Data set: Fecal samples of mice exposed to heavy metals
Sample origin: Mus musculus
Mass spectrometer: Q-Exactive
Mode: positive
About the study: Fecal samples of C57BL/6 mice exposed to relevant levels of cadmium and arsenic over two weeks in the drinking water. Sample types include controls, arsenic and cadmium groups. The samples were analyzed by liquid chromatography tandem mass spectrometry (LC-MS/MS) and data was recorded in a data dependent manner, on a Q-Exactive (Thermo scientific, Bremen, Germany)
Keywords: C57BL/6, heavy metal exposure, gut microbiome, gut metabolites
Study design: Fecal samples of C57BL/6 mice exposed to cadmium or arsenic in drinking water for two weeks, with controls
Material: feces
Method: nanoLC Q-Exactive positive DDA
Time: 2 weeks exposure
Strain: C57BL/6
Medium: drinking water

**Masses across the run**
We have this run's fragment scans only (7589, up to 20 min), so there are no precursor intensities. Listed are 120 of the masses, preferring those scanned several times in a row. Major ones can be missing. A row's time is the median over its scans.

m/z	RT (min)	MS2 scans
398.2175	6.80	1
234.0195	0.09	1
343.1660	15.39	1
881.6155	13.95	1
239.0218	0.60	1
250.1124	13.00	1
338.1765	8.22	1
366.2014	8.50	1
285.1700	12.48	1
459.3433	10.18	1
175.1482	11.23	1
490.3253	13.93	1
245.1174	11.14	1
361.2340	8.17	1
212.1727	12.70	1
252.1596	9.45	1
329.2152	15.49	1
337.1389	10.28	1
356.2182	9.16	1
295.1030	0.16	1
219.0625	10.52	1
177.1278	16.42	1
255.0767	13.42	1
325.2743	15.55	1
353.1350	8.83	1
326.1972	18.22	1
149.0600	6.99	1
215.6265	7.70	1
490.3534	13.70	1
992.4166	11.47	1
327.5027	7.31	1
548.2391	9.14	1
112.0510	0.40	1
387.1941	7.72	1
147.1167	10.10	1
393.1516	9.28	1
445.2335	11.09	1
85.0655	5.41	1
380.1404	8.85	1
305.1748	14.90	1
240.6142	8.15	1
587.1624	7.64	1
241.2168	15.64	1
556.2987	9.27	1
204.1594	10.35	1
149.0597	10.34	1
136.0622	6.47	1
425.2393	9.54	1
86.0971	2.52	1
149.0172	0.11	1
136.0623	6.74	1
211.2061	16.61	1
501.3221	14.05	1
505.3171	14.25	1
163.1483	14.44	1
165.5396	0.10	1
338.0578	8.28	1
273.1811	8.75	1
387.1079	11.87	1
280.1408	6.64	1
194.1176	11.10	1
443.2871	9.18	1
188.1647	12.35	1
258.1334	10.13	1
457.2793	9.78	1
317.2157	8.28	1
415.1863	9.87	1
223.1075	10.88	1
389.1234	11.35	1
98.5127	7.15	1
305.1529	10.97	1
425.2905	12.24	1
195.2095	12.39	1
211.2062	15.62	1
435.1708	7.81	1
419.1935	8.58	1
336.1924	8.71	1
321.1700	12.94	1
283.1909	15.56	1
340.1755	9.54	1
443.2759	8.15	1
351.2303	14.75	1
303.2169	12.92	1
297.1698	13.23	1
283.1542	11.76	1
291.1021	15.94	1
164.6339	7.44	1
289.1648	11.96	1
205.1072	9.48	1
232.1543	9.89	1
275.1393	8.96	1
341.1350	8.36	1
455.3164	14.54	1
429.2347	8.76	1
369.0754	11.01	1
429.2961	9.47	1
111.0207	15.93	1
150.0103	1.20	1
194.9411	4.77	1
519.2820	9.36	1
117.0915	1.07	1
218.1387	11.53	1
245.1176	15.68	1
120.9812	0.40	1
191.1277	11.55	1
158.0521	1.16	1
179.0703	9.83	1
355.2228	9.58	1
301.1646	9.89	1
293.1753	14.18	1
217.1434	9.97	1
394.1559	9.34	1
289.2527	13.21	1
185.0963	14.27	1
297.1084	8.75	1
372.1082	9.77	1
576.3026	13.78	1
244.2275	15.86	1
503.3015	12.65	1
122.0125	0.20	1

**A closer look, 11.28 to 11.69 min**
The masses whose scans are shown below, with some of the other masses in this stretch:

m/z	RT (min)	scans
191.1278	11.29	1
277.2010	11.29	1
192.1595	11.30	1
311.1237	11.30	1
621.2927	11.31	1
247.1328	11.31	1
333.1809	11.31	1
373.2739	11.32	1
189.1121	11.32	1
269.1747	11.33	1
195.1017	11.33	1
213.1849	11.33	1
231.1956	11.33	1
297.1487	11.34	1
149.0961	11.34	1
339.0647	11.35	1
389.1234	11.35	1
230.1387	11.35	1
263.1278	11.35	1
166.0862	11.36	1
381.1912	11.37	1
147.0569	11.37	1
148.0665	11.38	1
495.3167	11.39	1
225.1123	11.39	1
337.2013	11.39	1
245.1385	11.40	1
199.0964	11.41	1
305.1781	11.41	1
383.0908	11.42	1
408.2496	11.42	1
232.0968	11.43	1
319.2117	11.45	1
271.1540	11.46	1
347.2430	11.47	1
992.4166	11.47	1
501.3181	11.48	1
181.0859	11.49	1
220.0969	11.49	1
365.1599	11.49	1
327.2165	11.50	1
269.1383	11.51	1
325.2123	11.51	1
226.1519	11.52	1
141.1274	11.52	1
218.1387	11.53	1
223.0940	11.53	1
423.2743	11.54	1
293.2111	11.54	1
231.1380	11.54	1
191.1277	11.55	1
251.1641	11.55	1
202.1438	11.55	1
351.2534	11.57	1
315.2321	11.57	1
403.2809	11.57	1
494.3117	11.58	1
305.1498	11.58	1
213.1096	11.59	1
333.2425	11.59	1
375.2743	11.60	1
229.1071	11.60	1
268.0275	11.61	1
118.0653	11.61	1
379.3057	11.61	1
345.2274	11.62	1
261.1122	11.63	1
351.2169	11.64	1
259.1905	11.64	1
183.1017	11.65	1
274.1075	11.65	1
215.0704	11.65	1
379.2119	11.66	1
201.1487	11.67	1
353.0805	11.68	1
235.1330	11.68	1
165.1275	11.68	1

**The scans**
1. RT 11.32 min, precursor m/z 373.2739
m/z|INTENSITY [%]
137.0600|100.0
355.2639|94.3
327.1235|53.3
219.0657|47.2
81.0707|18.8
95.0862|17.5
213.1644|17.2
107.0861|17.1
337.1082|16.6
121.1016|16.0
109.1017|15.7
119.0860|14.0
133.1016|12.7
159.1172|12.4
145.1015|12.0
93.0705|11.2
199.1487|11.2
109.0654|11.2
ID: Tentatively cholic acid, CC(CCC(=O)O)C1CCC2C3C(O)CC4CC(O)CCC4(C)C3CC(O)C12C or a related isomer (C24H40O5, [M+H-2H2O]+).
Chance of each structure: cholic acid, CC(CCC(=O)O)C1CCC2C3C(O)CC4CC(O)CCC4(C)C3CC(O)C12C as [M+H-2H2O]+, p=0.12; Apocholic acid, CC(CCC(=O)O)C1CCC2=C3CCC4CC(O)CCC4(C)C3CC(O)C21C as [M+H-H2O]+, p=0.07; none of these, p=0.81
Peaks: 355.2639 C24H35O2+ (loss of H2O); 213.1644 C16H21+; 199.1487 C15H19+; 159.1172 C12H15+; 145.1015 C11H13+; 137.0600 C8H9O2+; 133.1016 C10H13+; 121.1016 C9H13+; 119.0860 C9H11+; 109.1017 C8H13+; 109.0654 C7H9O+; 107.0861 C8H11+; 95.0862 C7H11+; 93.0705 C7H9+; 81.0707 C6H9+

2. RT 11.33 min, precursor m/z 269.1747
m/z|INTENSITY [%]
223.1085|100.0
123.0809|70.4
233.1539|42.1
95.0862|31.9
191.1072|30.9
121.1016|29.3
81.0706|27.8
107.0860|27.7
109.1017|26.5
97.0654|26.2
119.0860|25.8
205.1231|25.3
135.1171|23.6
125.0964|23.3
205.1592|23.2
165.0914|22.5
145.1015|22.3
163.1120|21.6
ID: Likely formula C15H24O4 ([M+H]+, ion C15H25O4+).
Peaks: 233.1539 C15H21O2+ (loss of 2 H2O); 205.1592 C14H21O+ (loss of CH2O2 + H2O); 205.1231 C13H17O2+; 191.1072 C12H15O2+; 165.0914 C10H13O2+; 163.1120 C11H15O+; 145.1015 C11H13+; 135.1171 C10H15+; 125.0964 C8H13O+; 123.0809 C8H11O+; 121.1016 C9H13+; 119.0860 C9H11+; 109.1017 C8H13+; 107.0860 C8H11+; 97.0654 C6H9O+; 95.0862 C7H11+; 81.0706 C6H9+

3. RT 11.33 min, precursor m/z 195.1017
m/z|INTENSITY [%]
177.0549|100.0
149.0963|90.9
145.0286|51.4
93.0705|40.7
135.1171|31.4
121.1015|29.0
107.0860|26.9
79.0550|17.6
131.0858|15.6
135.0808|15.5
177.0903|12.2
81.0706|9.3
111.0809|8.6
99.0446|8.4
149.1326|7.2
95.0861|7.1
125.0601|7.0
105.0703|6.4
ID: Likely formula C11H14O3 ([M+H]+, ion C11H15O3+).
Peaks: 149.0963 C10H13O+ (loss of CH2O2); 135.0808 C9H11O+ (loss of C2H4O2); 131.0858 C10H11+ (loss of CH2O2 + H2O); 125.0601 C7H9O2+ (loss of C4H6O); 121.1015 C9H13+ (loss of C2H2O3); 111.0809 C7H11O+ (loss of C4H4O2); 107.0860 C8H11+ (loss of C3H4O3); 105.0703 C8H9+ (loss of C3H6O3); 99.0446 C5H7O2+ (loss of C6H8O); 95.0861 C7H11+; 93.0705 C7H9+; 81.0706 C6H9+; 79.0550 C6H7+

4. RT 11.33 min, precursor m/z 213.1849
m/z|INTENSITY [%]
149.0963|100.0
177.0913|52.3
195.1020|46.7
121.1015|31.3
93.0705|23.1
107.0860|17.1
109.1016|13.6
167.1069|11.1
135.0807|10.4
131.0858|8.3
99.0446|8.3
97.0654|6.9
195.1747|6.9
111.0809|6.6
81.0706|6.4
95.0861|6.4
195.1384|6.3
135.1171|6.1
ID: Ion formula C13H25O2+; adduct and structure open. Much of the strong signal is not assigned to this ion.

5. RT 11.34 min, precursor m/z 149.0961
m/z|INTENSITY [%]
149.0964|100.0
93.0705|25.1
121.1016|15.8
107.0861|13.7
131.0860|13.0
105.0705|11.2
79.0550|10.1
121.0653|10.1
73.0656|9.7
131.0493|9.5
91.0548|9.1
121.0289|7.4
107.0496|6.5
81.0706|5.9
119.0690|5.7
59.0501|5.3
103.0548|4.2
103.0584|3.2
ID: Ion formula C10H13O+; adduct and structure open. This scan alone may not settle the call.
Peaks: 149.0964 C10H13O+ precursor; 131.0860 C10H11+ (loss of H2O); 121.1016 C9H13+ (loss of CO); 121.0653 C8H9O+ (loss of C2H4); 107.0861 C8H11+ (loss of C2H2O); 107.0496 C7H7O+ (loss of C3H6); 105.0705 C8H9+ (loss of C2H4O); 103.0548 C8H7+ (loss of C2H6O); 93.0705 C7H9+ (loss of C3H4O); 91.0548 C7H7+ (loss of C3H6O); 81.0706 C6H9+ (loss of C4H4O); 79.0550 C6H7+ (loss of C4H6O); 73.0656 C4H9O+ (loss of C6H4); 59.0501 C3H7O+ (loss of C7H6)

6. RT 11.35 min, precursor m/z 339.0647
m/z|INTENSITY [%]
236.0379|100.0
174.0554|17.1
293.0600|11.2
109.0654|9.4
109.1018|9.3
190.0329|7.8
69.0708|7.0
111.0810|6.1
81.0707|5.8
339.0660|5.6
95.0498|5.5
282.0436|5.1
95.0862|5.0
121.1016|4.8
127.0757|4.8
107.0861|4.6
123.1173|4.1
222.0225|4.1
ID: Ion formula probably C14H15N2O6S+.
Peaks: 339.0660 C14H15N2O6S+ precursor; 293.0600 C13H13N2O4S+ (loss of CH2O2); 282.0436 C12H12NO5S+ (loss of C2H3NO); 236.0379 C11H10NO3S+; 222.0225 C10H8NO3S+; 190.0329 C10H8NOS+; 174.0554 C10H8NO2+; 127.0757 C7H11O2+; 111.0810 C7H11O+; 109.0654 C7H9O+; 107.0861 C8H11+; 95.0862 C7H11+; 95.0498 C6H7O+; 81.0707 C6H9+; 69.0708 C5H9+

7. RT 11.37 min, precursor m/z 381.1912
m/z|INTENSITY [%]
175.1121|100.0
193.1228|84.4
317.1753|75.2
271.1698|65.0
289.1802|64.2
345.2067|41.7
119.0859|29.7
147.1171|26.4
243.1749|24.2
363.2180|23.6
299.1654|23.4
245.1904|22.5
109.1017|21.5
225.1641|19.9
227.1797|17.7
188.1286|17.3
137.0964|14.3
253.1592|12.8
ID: Likely formula C20H28O7 ([M+H]+, ion C20H29O7+).
Peaks: 317.1753 C19H25O4+ (loss of CH2O2 + H2O); 299.1654 C19H23O3+; 289.1802 C18H25O3+ (loss of C2H4O4); 271.1698 C18H23O2+; 253.1592 C18H21O+; 245.1904 C17H25O+; 243.1749 C17H23O+; 227.1797 C17H23+; 225.1641 C17H21+; 193.1228 C12H17O2+; 175.1121 C12H15O+; 147.1171 C11H15+; 137.0964 C9H13O+; 119.0859 C9H11+; 109.1017 C8H13+

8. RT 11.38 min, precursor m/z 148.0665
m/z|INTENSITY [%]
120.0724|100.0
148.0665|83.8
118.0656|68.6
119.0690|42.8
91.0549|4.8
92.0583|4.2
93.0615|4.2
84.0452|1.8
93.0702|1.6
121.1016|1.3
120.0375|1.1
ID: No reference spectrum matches. No confident formula. Losses from the precursor: CO to 120.0724.

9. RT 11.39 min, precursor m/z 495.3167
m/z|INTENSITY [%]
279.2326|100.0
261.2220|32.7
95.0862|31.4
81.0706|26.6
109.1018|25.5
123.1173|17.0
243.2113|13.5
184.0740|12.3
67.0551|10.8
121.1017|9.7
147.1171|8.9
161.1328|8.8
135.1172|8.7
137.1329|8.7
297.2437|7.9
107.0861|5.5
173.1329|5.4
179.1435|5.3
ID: Likely formula C24H46O10 ([M+H]+, ion C24H47O10+).
Peaks: 297.2437 C18H33O3+; 261.2220 C18H29O+; 243.2113 C18H27+; 179.1435 C12H19O+; 173.1329 C13H17+; 161.1328 C12H17+; 147.1171 C11H15+; 137.1329 C10H17+; 135.1172 C10H15+; 123.1173 C9H15+; 121.1017 C9H13+; 109.1018 C8H13+; 107.0861 C8H11+; 95.0862 C7H11+; 81.0706 C6H9+; 67.0551 C5H7+

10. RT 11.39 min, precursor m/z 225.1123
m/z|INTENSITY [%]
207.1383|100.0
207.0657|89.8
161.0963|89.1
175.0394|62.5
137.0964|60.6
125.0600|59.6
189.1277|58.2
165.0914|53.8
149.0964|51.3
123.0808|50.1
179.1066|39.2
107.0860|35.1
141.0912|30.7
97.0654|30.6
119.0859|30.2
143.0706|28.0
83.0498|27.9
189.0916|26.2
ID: Ion formula C12H17O4+; adduct and structure open.
Peaks: 189.0916 C12H13O2+ (loss of 2 H2O); 179.1066 C11H15O2+ (loss of CH2O2); 165.0914 C10H13O2+ (loss of C2H4O2); 161.0963 C11H13O+ (loss of CH2O2 + H2O); 149.0964 C10H13O+ (loss of C2H4O3); 143.0706 C7H11O3+ (loss of C5H6O); 141.0912 C8H13O2+ (loss of C4H4O2); 137.0964 C9H13O+ (loss of C3H4O3); 125.0600 C7H9O2+; 123.0808 C8H11O+; 119.0859 C9H11+; 107.0860 C8H11+; 97.0654 C6H9O+; 83.0498 C5H7O+

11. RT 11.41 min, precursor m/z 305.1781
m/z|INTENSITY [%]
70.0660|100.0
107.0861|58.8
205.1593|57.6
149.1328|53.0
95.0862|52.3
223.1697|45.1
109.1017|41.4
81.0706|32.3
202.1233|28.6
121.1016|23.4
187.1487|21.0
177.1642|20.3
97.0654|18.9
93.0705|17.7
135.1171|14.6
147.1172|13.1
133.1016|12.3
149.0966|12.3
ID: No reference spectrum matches. Ranked ion formulas (unconfirmed): C18H26ClN2+ 0.32. Fragments with one fitting formula: 149.1328 C11H17+, 147.1172 C11H15+, 135.1171 C10H15+, 133.1016 C10H13+, 121.1016 C9H13+, 109.1017 C8H13+, 107.0861 C8H11+, 97.0654 C6H9O+, 95.0862 C7H11+, 93.0705 C7H9+, 81.0706 C6H9+, 70.0660 C4H8N+. Often a marker: 70.0660 (proline immonium); isomers are possible.

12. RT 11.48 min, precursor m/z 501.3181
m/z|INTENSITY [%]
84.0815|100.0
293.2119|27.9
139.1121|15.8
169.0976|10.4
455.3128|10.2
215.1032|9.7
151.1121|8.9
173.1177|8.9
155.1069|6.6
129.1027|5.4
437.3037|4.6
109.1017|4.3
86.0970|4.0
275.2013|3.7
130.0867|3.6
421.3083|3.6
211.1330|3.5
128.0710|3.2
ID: Ion formula probably C25H45N2O8+. This ion alone may not settle the call.
Peaks: 455.3128 C24H43N2O6+ (loss of CH2O2); 437.3037 C24H41N2O5+ (loss of CH2O2 + H2O); 293.2119 C18H29O3+; 215.1032 C9H15N2O4+; 173.1177 C9H17O3+; 169.0976 C8H13N2O2+; 155.1069 C9H15O2+; 151.1121 C10H15O+; 139.1121 C9H15O+; 129.1027 C6H13N2O+; 109.1017 C8H13+; 84.0815 C5H10N+

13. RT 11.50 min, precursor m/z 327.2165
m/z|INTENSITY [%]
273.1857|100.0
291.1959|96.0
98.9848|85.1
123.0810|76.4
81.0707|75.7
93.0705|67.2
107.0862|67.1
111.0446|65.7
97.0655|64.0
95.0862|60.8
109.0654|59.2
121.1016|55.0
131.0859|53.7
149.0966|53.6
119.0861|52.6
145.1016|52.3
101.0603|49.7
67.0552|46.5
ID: Likely formula C18H30O5 ([M+H]+, ion C18H31O5+).
Peaks: 291.1959 C18H27O3+ (loss of 2 H2O); 273.1857 C18H25O2+ (loss of 3 H2O); 149.0966 C10H13O+; 145.1016 C11H13+; 131.0859 C10H11+; 123.0810 C8H11O+; 121.1016 C9H13+; 119.0861 C9H11+; 111.0446 C6H7O2+; 109.0654 C7H9O+; 107.0862 C8H11+; 101.0603 C5H9O2+; 97.0655 C6H9O+; 95.0862 C7H11+; 93.0705 C7H9+; 81.0707 C6H9+; 67.0552 C5H7+

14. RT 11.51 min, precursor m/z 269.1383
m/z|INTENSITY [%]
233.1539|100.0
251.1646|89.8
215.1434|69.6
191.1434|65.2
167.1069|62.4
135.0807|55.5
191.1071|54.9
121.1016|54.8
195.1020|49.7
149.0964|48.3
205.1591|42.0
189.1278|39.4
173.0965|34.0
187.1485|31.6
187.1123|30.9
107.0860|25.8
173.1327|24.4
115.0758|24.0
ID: Ion formula C14H21O5+; adduct and structure open. This scan alone may not settle the call.
Peaks: 195.1020 C11H15O3+ (loss of C3H6O2); 191.1434 C13H19O+ (loss of CH2O4); 191.1071 C12H15O2+ (loss of C2H6O3); 189.1278 C13H17O+ (loss of CH4O4); 187.1123 C13H15O+; 173.1327 C13H17+ (loss of CH4O5); 173.0965 C12H13O+; 167.1069 C10H15O2+; 149.0964 C10H13O+; 135.0807 C9H11O+; 121.1016 C9H13+; 115.0758 C6H11O2+; 107.0860 C8H11+

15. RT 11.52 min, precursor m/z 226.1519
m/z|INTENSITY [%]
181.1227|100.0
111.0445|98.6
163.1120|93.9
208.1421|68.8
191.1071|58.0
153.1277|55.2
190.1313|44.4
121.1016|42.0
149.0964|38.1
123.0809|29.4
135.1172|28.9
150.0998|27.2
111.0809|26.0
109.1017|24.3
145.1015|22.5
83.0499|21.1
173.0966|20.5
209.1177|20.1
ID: Likely formula C13H20O3 ([M+H]+, ion C13H21O3+). The selected precursor is its M+1 isotope peak.

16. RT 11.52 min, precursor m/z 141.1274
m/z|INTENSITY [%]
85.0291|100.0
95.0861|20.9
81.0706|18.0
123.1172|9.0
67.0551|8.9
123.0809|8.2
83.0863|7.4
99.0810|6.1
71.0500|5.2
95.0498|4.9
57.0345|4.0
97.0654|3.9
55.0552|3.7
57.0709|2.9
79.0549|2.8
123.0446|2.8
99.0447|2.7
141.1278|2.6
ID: Likely formula C9H16O ([M+H]+, ion C9H17O+). Much of the strong signal is not assigned to this ion.

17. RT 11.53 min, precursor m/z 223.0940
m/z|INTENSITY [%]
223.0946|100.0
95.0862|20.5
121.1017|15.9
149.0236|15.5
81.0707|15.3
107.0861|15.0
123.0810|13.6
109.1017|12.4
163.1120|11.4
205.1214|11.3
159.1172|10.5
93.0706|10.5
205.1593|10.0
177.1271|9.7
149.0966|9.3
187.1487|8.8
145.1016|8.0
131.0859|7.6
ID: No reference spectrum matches. No confident formula. Fragments with one fitting formula: 123.0810 C8H11O+, 121.1017 C9H13+, 109.1017 C8H13+, 107.0861 C8H11+, 95.0862 C7H11+, 93.0706 C7H9+, 81.0707 C6H9+.

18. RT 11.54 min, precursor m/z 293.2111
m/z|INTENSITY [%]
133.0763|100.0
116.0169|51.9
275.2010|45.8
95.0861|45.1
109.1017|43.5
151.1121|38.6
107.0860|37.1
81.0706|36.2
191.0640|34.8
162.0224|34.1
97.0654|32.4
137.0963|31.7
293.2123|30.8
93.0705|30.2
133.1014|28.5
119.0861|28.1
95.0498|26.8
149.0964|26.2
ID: Ion formula probably C18H29O3+.
Peaks: 293.2123 C18H29O3+ precursor; 275.2010 C18H27O2+ (loss of H2O); 151.1121 C10H15O+; 149.0964 C10H13O+; 137.0963 C9H13O+; 133.1014 C10H13+; 119.0861 C9H11+; 109.1017 C8H13+; 107.0860 C8H11+; 97.0654 C6H9O+; 95.0861 C7H11+; 95.0498 C6H7O+; 93.0705 C7H9+; 81.0706 C6H9+

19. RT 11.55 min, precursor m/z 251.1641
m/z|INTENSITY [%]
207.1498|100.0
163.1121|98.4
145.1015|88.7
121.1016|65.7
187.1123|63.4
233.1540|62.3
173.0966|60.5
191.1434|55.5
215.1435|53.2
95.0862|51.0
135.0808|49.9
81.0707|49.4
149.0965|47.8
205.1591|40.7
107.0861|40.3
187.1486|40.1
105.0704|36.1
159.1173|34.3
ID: Ion formula C15H23O3+; adduct and structure open.
Peaks: 233.1540 C15H21O2+ (loss of H2O); 215.1435 C15H19O+ (loss of 2 H2O); 205.1591 C14H21O+ (loss of CH2O2); 191.1434 C13H19O+ (loss of C2H4O2); 187.1486 C14H19+ (loss of CH2O2 + H2O); 187.1123 C13H15O+; 173.0966 C12H13O+; 163.1121 C11H15O+ (loss of C4H8O2); 159.1173 C12H15+ (loss of C3H8O3); 149.0965 C10H13O+; 145.1015 C11H13+; 135.0808 C9H11O+; 121.1016 C9H13+; 107.0861 C8H11+; 105.0704 C8H9+; 95.0862 C7H11+; 81.0707 C6H9+

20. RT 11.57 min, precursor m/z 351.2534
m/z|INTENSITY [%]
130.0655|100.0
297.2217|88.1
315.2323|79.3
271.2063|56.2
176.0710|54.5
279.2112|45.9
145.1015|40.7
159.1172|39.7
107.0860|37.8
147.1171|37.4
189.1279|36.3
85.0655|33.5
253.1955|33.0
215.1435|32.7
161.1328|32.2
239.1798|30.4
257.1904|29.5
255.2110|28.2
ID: Likely formula C21H34O4 ([M+H]+, ion C21H35O4+).
Peaks: 315.2323 C21H31O2+ (loss of 2 H2O); 297.2217 C21H29O+ (loss of 3 H2O); 279.2112 C21H27+; 271.2063 C19H27O+; 257.1904 C18H25O+; 255.2110 C19H27+; 253.1955 C19H25+; 239.1798 C18H23+; 189.1279 C13H17O+; 161.1328 C12H17+; 159.1172 C12H15+; 147.1171 C11H15+; 145.1015 C11H13+; 107.0860 C8H11+; 85.0655 C5H9O+

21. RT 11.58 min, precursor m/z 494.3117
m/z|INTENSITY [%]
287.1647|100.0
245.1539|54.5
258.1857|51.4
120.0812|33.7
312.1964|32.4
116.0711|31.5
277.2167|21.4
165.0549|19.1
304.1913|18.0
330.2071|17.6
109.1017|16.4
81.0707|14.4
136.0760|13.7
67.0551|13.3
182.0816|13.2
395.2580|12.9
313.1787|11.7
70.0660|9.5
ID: Likely formula C27H43NO7 ([M+H]+, ion C27H44NO7+).
Peaks: 395.2580 C26H35O3+; 330.2071 C20H28NO3+; 304.1913 C18H26NO3+; 287.1647 C18H23O3+; 277.2167 C18H29O2+; 258.1857 C17H24NO+; 245.1539 C16H21O2+; 182.0816 C9H12NO3+; 165.0549 C9H9O3+; 136.0760 C8H10NO+; 120.0812 C8H10N+; 116.0711 C5H10NO2+; 109.1017 C8H13+; 81.0707 C6H9+; 70.0660 C4H8N+; 67.0551 C5H7+

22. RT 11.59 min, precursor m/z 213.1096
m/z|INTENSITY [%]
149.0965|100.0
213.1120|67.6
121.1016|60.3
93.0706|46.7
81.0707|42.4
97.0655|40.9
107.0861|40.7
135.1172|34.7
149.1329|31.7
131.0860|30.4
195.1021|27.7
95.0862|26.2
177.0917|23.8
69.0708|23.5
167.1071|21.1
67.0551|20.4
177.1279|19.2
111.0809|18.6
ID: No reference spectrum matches. No confident formula. Fragments with one fitting formula: 69.0708 C5H9+.

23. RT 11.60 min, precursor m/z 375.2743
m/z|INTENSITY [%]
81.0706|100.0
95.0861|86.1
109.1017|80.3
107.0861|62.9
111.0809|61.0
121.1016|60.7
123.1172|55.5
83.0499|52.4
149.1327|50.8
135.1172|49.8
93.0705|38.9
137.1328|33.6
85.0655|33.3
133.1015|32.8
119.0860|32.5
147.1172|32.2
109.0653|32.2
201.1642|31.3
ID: Likely formula C20H38O6 ([M+H]+, ion C20H39O6+).
Peaks: 201.1642 C15H21+; 149.1327 C11H17+; 147.1172 C11H15+; 137.1328 C10H17+; 135.1172 C10H15+; 133.1015 C10H13+; 123.1172 C9H15+; 121.1016 C9H13+; 119.0860 C9H11+; 111.0809 C7H11O+; 109.1017 C8H13+; 109.0653 C7H9O+; 107.0861 C8H11+; 95.0861 C7H11+; 93.0705 C7H9+; 85.0655 C5H9O+; 83.0499 C5H7O+; 81.0706 C6H9+

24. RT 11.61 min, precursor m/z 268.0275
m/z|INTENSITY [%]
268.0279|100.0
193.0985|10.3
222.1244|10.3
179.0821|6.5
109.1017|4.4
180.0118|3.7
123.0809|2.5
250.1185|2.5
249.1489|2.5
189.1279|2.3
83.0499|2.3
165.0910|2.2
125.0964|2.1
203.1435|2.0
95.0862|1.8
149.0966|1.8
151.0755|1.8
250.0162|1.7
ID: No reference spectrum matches. No confident formula. Fragments with one fitting formula: 83.0499 C5H7O+.

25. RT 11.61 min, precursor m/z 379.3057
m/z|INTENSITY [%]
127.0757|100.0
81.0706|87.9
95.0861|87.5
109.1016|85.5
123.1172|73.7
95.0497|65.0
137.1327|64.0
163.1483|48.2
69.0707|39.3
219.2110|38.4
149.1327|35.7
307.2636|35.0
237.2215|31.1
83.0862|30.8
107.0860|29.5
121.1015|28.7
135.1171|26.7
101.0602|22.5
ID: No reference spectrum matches. Ranked ion formulas (unconfirmed): C20H43O6+ 0.66. If right, neutral C20H42O6, [M+H]+. If C20H43O6+: fragment formulas: 307.2636 C20H35O2+, 163.1483 C12H19+, 149.1327 C11H17+, 137.1327 C10H17+, 135.1171 C10H15+, 127.0757 C7H11O2+, 123.1172 C9H15+, 121.1015 C9H13+, 109.1016 C8H13+, 107.0860 C8H11+, 101.0602 C5H9O2+, 95.0861 C7H11+, 95.0497 C6H7O+, 83.0862 C6H11+, 81.0706 C6H9+, 69.0707 C5H9+.

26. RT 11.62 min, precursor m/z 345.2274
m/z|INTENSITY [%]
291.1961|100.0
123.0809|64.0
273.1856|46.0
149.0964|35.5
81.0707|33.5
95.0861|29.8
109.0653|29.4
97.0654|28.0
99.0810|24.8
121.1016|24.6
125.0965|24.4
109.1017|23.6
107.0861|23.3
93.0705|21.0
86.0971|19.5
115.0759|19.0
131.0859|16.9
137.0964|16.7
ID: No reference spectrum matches. No confident formula. Losses from the precursor: 3 H2O to 291.1961. Fragments with one fitting formula: 131.0859 C10H11+, 125.0965 C8H13O+, 123.0809 C8H11O+, 121.1016 C9H13+, 115.0759 C6H11O2+, 109.1017 C8H13+, 109.0653 C7H9O+, 107.0861 C8H11+, 99.0810 C6H11O+, 97.0654 C6H9O+, 95.0861 C7H11+, 93.0705 C7H9+, 86.0971 C5H12N+, 81.0707 C6H9+. Often a marker: 86.0971 (leucine or isoleucine immonium); isomers are possible.

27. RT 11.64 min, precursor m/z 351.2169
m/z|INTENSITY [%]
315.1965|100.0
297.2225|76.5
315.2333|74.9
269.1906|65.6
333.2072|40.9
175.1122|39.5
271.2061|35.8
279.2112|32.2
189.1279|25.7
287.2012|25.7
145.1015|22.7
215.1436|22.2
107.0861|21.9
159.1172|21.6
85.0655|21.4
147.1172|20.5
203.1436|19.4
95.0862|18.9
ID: Likely formula C20H30O5 ([M+H]+, ion C20H31O5+).
Peaks: 333.2072 C20H29O4+ (loss of H2O); 315.1965 C20H27O3+ (loss of 2 H2O); 287.2012 C19H27O2+ (loss of CH2O2 + H2O); 271.2061 C19H27O+ (loss of CH4O4); 269.1906 C19H25O+; 215.1436 C15H19O+; 203.1436 C14H19O+; 189.1279 C13H17O+; 175.1122 C12H15O+; 159.1172 C12H15+; 147.1172 C11H15+; 145.1015 C11H13+; 107.0861 C8H11+; 95.0862 C7H11+; 85.0655 C5H9O+

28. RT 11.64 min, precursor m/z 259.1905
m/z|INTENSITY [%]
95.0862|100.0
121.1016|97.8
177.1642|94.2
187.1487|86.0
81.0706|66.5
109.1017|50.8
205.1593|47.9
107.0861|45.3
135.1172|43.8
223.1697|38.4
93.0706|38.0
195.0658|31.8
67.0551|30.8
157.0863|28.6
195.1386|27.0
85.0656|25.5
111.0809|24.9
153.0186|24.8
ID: Likely formula C14H26O4 ([M+H]+, ion C14H27O4+).
Peaks: 223.1697 C14H23O2+ (loss of 2 H2O); 205.1593 C14H21O+ (loss of 3 H2O); 195.1386 C12H19O2+; 187.1487 C14H19+; 177.1642 C13H21+; 157.0863 C8H13O3+; 135.1172 C10H15+; 121.1016 C9H13+; 111.0809 C7H11O+; 109.1017 C8H13+; 107.0861 C8H11+; 95.0862 C7H11+; 93.0706 C7H9+; 85.0656 C5H9O+; 81.0706 C6H9+; 67.0551 C5H7+

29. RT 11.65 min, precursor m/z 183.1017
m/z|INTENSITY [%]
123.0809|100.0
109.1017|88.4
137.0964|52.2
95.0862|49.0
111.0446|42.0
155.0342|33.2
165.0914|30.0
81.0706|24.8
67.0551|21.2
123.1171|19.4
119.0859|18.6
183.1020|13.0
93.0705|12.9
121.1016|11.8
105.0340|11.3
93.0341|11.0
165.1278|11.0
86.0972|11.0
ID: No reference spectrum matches. No confident formula. Losses from the precursor: H2O to 165.0914, CH2O2 to 137.0964, C2H4O2 to 123.0809, C2H2O3 to 109.1017. Fragments with one fitting formula: 123.1171 C9H15+, 121.1016 C9H13+, 119.0859 C9H11+, 111.0446 C6H7O2+, 109.1017 C8H13+, 95.0862 C7H11+, 93.0705 C7H9+, 93.0341 C6H5O+, 81.0706 C6H9+, 67.0551 C5H7+.

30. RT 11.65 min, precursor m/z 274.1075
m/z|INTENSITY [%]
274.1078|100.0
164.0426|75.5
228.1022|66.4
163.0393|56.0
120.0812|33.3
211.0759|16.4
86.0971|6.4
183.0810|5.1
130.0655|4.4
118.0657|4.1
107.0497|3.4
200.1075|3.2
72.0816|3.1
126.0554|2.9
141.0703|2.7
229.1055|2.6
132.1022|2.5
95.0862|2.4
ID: Likely formula C15H15NO4 ([M+H]+, ion C15H16NO4+). This scan alone may not settle the call.
Peaks: 274.1078 C15H16NO4+ precursor; 228.1022 C14H14NO2+ (loss of CH2O2); 211.0759 C14H11O2+ (loss of CH5NO2); 200.1075 C13H14NO+ (loss of C2H2O3); 183.0810 C13H11O+ (loss of C2H5NO3); 163.0393 C9H7O3+; 130.0655 C9H8N+; 120.0812 C8H10N+; 118.0657 C8H8N+; 107.0497 C7H7O+; 72.0816 C4H10N+

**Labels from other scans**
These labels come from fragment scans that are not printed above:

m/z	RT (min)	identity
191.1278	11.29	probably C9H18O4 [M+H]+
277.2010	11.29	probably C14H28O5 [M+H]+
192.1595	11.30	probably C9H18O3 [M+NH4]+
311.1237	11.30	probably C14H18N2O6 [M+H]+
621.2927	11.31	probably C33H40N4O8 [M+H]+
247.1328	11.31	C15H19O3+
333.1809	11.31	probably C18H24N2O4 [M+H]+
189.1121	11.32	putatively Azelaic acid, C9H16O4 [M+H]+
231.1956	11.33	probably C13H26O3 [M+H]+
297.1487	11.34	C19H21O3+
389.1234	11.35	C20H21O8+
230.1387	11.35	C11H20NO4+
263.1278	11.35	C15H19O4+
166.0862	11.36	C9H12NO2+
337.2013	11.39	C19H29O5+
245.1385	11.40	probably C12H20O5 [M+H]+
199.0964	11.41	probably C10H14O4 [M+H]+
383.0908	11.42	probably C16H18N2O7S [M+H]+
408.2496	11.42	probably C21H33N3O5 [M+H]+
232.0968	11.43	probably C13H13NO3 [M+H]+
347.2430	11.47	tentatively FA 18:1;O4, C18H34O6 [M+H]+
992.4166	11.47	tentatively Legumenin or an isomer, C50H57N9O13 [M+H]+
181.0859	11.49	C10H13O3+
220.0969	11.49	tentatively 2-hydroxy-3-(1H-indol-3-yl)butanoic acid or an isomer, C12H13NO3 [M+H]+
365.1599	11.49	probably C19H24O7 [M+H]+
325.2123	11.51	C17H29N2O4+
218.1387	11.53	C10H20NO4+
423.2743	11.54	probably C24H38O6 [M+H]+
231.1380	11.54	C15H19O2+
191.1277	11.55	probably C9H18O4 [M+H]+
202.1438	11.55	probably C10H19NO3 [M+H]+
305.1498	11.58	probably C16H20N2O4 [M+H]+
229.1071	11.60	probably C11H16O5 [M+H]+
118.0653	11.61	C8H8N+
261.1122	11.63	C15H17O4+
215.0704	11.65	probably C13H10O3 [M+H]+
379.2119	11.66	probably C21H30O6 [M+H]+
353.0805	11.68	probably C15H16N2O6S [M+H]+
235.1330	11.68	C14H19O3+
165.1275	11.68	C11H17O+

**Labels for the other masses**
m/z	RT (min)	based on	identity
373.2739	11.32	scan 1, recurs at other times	tentatively cholic acid or an isomer, C24H40O5 [M+H-2H2O]+ (perhaps background, or a peak's tail)
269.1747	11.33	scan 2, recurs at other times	probably C15H24O4 [M+H]+ (perhaps background, or a peak's tail)
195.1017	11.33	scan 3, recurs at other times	probably C11H14O3 [M+H]+ (perhaps background, or a peak's tail)
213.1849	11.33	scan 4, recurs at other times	probably C13H25O2+ (the spectrum may be mixed) (perhaps background, or a peak's tail)
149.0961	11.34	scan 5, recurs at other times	probably C10H13O+ (perhaps background, or a peak's tail)
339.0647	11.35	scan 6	tentatively C14H15N2O6S+
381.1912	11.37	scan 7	probably C20H28O7 [M+H]+
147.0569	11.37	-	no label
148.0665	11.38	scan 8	no label
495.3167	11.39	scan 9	probably C24H46O10 [M+H]+
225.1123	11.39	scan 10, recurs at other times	C12H17O4+ (perhaps background, or a peak's tail)
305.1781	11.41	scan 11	no label
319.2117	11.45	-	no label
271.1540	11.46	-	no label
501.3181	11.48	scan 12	tentatively C25H45N2O8+
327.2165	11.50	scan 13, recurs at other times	probably C18H30O5 [M+H]+ (perhaps background, or a peak's tail)
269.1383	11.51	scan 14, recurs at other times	probably C14H21O5+ (perhaps background, or a peak's tail)
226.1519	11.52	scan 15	perhaps an isotope peak of C13H21O3+
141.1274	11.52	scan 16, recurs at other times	probably C9H16O [M+H]+ (the spectrum may be mixed) (perhaps background, or a peak's tail)
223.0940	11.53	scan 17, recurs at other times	no label (perhaps background, or a peak's tail)
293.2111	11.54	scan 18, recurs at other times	tentatively C18H29O3+ (perhaps background, or a peak's tail)
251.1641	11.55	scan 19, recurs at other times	C15H23O3+ (perhaps background, or a peak's tail)
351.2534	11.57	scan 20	probably C21H34O4 [M+H]+
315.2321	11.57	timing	probably [M+H-2H2O]+ of the molecule that gives 351.2534 (C21H34O4)
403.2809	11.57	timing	probably [2M+H]+ of the molecule that gives 202.1438 (C10H19NO3)
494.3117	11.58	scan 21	probably C27H43NO7 [M+H]+
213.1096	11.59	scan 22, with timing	probably [M+Na]+ of the molecule that gives 191.1277 (C9H18O4)
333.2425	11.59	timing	probably [M+H-H2O]+ of the molecule that gives 351.2534 (C21H34O4)
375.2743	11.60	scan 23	probably C20H38O6 [M+H]+
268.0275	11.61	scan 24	no label
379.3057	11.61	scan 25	no label
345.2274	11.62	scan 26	no label
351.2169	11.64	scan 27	probably C20H30O5 [M+H]+
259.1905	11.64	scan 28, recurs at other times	probably C14H26O4 [M+H]+ (perhaps background, or a peak's tail)
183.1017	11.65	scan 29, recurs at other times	no label (perhaps background, or a peak's tail)
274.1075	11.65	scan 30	probably C15H15NO4 [M+H]+
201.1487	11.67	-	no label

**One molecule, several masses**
- At 11.55 min, 2 masses probably come from one molecule, C9H18O4: 191.1277 [M+H]+ and 213.1096 [M+Na]+.
- At 11.55 min, 2 masses probably come from one molecule, C10H19NO3: 202.1438 [M+H]+ and 403.2809 [2M+H]+.
- At 11.57 min, 3 masses probably come from one molecule, C21H34O4: 351.2534 [M+H]+, 333.2425 [M+H-H2O]+ and 315.2321 [M+H-2H2O]+.